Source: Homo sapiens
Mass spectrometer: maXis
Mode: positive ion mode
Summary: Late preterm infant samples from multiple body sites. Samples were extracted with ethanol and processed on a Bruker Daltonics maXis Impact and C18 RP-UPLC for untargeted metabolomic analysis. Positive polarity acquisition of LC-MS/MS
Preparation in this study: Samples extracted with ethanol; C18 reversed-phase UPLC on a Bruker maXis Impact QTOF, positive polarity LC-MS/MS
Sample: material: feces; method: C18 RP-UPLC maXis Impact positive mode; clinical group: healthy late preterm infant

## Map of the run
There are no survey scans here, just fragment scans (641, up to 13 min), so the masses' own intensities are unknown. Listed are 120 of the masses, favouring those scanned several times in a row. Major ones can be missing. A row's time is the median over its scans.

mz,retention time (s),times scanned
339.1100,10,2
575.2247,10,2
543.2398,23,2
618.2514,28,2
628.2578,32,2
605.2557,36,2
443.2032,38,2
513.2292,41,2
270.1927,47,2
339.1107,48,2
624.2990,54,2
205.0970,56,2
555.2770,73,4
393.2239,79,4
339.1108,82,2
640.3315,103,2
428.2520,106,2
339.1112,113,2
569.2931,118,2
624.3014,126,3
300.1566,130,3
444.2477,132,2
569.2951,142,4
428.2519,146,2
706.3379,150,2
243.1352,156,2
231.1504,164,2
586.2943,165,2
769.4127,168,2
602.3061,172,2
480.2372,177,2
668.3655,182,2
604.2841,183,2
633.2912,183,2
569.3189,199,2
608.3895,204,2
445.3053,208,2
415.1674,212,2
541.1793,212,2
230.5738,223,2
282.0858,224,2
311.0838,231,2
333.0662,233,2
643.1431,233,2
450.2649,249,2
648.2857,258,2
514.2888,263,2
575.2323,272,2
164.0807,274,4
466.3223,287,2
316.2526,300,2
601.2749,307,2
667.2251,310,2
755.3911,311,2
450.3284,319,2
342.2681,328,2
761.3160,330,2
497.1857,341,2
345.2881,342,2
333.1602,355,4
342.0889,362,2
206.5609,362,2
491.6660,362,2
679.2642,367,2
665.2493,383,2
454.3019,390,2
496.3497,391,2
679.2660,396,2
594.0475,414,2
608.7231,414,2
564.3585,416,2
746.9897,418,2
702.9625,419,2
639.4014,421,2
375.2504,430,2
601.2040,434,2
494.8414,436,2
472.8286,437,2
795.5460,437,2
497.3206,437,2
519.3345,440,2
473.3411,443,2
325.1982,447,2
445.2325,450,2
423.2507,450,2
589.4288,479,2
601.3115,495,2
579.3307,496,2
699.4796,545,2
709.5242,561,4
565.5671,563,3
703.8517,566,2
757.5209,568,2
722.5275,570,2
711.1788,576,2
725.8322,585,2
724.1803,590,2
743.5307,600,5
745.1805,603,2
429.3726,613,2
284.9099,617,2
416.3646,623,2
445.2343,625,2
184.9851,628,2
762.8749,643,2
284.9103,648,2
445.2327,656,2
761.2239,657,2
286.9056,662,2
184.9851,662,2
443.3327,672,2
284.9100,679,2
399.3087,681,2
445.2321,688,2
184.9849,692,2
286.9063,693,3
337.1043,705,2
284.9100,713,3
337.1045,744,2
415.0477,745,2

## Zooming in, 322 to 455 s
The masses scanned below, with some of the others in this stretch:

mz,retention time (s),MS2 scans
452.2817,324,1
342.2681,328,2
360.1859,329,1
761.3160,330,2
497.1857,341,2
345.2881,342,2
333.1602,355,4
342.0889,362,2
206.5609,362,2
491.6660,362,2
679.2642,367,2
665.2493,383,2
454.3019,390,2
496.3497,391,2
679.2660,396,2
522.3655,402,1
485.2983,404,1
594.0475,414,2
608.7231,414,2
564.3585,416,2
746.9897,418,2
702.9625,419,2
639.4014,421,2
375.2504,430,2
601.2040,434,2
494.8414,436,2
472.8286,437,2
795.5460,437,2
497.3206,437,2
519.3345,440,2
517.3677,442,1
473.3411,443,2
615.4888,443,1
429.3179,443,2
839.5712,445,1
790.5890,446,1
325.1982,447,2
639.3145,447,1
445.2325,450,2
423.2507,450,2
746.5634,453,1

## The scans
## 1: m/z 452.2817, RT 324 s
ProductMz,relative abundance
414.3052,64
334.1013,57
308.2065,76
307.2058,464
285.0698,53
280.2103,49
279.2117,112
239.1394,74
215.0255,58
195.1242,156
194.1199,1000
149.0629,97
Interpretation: Ion formula probably C25H42NO4S+. This scan alone may not settle the call. Estimated probability 0.76.

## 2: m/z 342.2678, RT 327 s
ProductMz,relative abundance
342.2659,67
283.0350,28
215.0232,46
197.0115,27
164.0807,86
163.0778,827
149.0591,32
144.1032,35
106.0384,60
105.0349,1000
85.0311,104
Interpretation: Ion formula probably C19H36NO4+. This scan alone may not settle the call. Estimated probability 0.65.

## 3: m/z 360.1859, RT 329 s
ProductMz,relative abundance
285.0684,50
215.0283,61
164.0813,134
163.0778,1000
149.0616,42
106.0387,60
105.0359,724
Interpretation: Ion formula probably C17H30NO5S+. Estimated probability 0.86. Class: Carboxylic acids and derivatives. This scan alone may not settle the call.

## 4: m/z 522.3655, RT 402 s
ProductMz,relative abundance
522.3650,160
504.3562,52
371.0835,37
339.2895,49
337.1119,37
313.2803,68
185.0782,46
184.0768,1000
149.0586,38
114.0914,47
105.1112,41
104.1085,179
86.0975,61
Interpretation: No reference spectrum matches. No confident formula. Small ions: 104.1085 C5H14NO+, 86.0975 C5H12N+.

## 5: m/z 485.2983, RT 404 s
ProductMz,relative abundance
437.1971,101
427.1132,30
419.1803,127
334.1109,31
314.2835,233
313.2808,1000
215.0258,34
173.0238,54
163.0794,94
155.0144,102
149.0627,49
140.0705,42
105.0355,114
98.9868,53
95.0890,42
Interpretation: Ion formula probably C24H47NaO6P+. This ion alone may not settle the call. Much of the strong signal is not assigned to this ion.

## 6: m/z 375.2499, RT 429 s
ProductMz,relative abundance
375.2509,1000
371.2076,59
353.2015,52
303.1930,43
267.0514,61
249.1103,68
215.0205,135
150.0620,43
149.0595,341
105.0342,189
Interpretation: Ion formula probably C21H36NaO4+. This ion alone may not settle the call. Estimated probability 0.69.

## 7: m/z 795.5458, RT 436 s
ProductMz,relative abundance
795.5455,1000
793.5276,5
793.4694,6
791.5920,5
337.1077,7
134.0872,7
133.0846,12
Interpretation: Ion formula probably C39H80NaO14+. This ion alone may not settle the call.

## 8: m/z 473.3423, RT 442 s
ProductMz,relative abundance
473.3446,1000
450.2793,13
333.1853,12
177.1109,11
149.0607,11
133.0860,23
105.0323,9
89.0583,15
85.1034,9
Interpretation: Ion C24H50NaO7+, likely [M+Na]+ of C24H50O7; structure open. This scan alone may not settle the call. Estimated probability 0.77.
Candidates for C24H50O7 [M+Na]+, with the chance of each:
  Hexaethylene glycol monododecyl ether, CCCCCCCCCCCCOCCOCCOCCOCCOCCOCCO (0.33)
  other (0.67)

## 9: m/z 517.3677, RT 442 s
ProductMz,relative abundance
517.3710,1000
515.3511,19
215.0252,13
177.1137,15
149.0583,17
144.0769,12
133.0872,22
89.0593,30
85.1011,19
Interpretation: Ion C26H54NaO8+, likely [M+Na]+ of C26H54O8; structure open. Estimated probability 0.84. Class: Organooxygen compounds. This ion alone may not settle the call.

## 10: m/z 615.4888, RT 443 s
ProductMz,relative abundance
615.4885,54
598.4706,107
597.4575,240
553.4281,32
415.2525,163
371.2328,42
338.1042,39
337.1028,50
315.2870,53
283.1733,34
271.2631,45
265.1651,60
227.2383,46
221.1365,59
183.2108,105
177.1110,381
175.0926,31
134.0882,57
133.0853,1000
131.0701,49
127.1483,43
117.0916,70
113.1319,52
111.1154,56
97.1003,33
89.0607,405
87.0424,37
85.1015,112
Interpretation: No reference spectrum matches. No confident formula. Small ions: 113.1319 C8H17+, 111.1154 C8H15+, 89.0607 C4H9O2+, 85.1015 C6H13+.

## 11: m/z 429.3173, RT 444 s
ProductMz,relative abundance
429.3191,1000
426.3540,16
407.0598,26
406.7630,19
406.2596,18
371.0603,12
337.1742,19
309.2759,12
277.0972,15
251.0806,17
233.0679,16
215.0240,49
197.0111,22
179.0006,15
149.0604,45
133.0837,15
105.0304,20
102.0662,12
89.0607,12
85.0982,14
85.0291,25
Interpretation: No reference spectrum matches. No confident formula. Small ions: 89.0607 C4H9O2+, 85.0291 C4H5O2+.

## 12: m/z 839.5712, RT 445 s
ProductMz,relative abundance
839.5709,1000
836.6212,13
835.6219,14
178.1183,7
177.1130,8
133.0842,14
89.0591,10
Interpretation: Ion formula probably C41H84NaO15+. This scan alone may not settle the call.

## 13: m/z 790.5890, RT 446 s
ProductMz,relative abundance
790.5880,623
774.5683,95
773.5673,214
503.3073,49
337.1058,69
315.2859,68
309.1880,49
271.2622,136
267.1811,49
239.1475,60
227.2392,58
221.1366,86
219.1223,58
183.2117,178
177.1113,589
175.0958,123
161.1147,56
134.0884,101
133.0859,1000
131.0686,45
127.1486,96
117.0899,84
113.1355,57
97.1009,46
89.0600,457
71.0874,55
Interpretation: Assigned ions: 773.5673 C39H81O14+, 271.2622 C17H35O2+, 183.2117 C13H27+, 177.1113 C8H17O4+, 133.0859 C6H13O3+, 89.0600 C4H9O2+. Ion C39H84NO14+, likely [M+NH4]+ of C39H80O14; structure open. Estimated probability 0.89. Class: Organooxygen compounds.
Candidates for C39H80O14 [M+NH4]+, with the chance of each:
  CCCCCCCCCCCCCOCCOCCOCCOCCOCCOCCOCCOCCOCCOCCOCCOCCOCCO (0.37)
  CC(C)CCCCCCCCCCOCCOCCOCCOCCOCCOCCOCCOCCOCCOCCOCCOCCOCCO (0.06)
  other (0.57)

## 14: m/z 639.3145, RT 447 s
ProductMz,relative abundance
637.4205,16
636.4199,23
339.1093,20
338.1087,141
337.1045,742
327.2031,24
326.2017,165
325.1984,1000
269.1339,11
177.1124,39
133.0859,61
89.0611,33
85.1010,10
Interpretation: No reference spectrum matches. Candidate ion formulas, none certain: C36H47O10+ 0.11.

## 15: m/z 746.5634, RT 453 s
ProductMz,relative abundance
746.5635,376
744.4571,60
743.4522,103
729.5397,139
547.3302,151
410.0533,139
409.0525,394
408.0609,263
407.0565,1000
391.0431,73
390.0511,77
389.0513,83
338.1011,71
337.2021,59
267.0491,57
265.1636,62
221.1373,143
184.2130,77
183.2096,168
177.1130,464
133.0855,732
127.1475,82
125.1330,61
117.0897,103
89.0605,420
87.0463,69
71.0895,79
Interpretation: Assigned ions: 547.3302 C24H51O13+, 221.1373 C10H21O5+, 183.2096 C13H27+, 177.1130 C8H17O4+, 133.0855 C6H13O3+, 89.0605 C4H9O2+. Ion formula probably C37H80NO13+. Estimated probability 0.66.
Candidates for C37H76O13 [M+NH4]+, with the chance of each:
  CCCCCCCCCCCCCOCCOCCOCCOCCOCCOCCOCCOCCOCCOCCOCCOCCO (0.40)
  other (0.60)

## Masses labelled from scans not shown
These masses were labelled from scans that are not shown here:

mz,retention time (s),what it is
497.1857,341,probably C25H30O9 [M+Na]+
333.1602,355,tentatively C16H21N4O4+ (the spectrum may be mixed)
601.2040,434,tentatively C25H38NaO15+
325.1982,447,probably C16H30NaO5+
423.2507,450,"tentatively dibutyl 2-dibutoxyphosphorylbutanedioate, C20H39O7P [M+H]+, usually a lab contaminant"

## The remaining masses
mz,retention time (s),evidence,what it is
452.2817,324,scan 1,tentatively C25H42NO4S+
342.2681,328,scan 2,tentatively C19H36NO4+
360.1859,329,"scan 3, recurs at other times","tentatively C17H30NO5S+ (perhaps background, or a peak's tail)"
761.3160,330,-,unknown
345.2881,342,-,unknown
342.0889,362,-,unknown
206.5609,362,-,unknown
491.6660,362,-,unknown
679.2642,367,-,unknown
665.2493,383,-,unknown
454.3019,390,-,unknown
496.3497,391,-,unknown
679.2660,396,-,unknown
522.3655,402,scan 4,unknown
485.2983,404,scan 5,tentatively C24H47NaO6P+ (the spectrum may be mixed)
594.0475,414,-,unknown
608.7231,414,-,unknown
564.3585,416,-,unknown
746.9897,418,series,"likely a PEG-type polymer or detergent, one of a series with steps of C2H4O"
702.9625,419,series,"likely a PEG-type polymer or detergent, one of a series with steps of C2H4O"
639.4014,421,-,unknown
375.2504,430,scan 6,tentatively C21H36NaO4+
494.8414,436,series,"likely a PEG-type polymer or detergent, one of a series with steps of C2H4O"
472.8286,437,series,"likely a PEG-type polymer or detergent, one of a series with steps of C2H4O"
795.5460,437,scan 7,tentatively C39H80NaO14+
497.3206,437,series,"likely a PEG-type polymer or detergent, one of a series with steps of C2H4O"
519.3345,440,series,"likely a PEG-type polymer or detergent, one of a series with steps of C2H4O"
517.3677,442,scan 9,"probably C26H54O8 [M+Na]+, in a PEG-type series, so probably a contaminant"
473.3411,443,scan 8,"probably C24H50O7 [M+Na]+, in a PEG-type series, so probably a contaminant"
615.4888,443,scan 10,unknown
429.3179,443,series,"likely a PEG-type polymer or detergent, one of a series with steps of C2H4O"
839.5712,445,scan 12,tentatively C41H84NaO15+
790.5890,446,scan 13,probably C39H80O14 [M+NH4]+
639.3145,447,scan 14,unknown
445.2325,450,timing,"probably [M+Na]+ of the molecule that gives 423.2507 (tentatively dibutyl 2-dibutoxyphosphorylbutanedioate), usually a lab contaminant"
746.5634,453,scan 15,tentatively C37H80NO13+

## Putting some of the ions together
- At 450 s, 2 masses probably come from one molecule, tentatively dibutyl 2-dibutoxyphosphorylbutanedioate (C20H39O7P), usually a lab contaminant: 423.2507 [M+H]+ and 445.2325 [M+Na]+.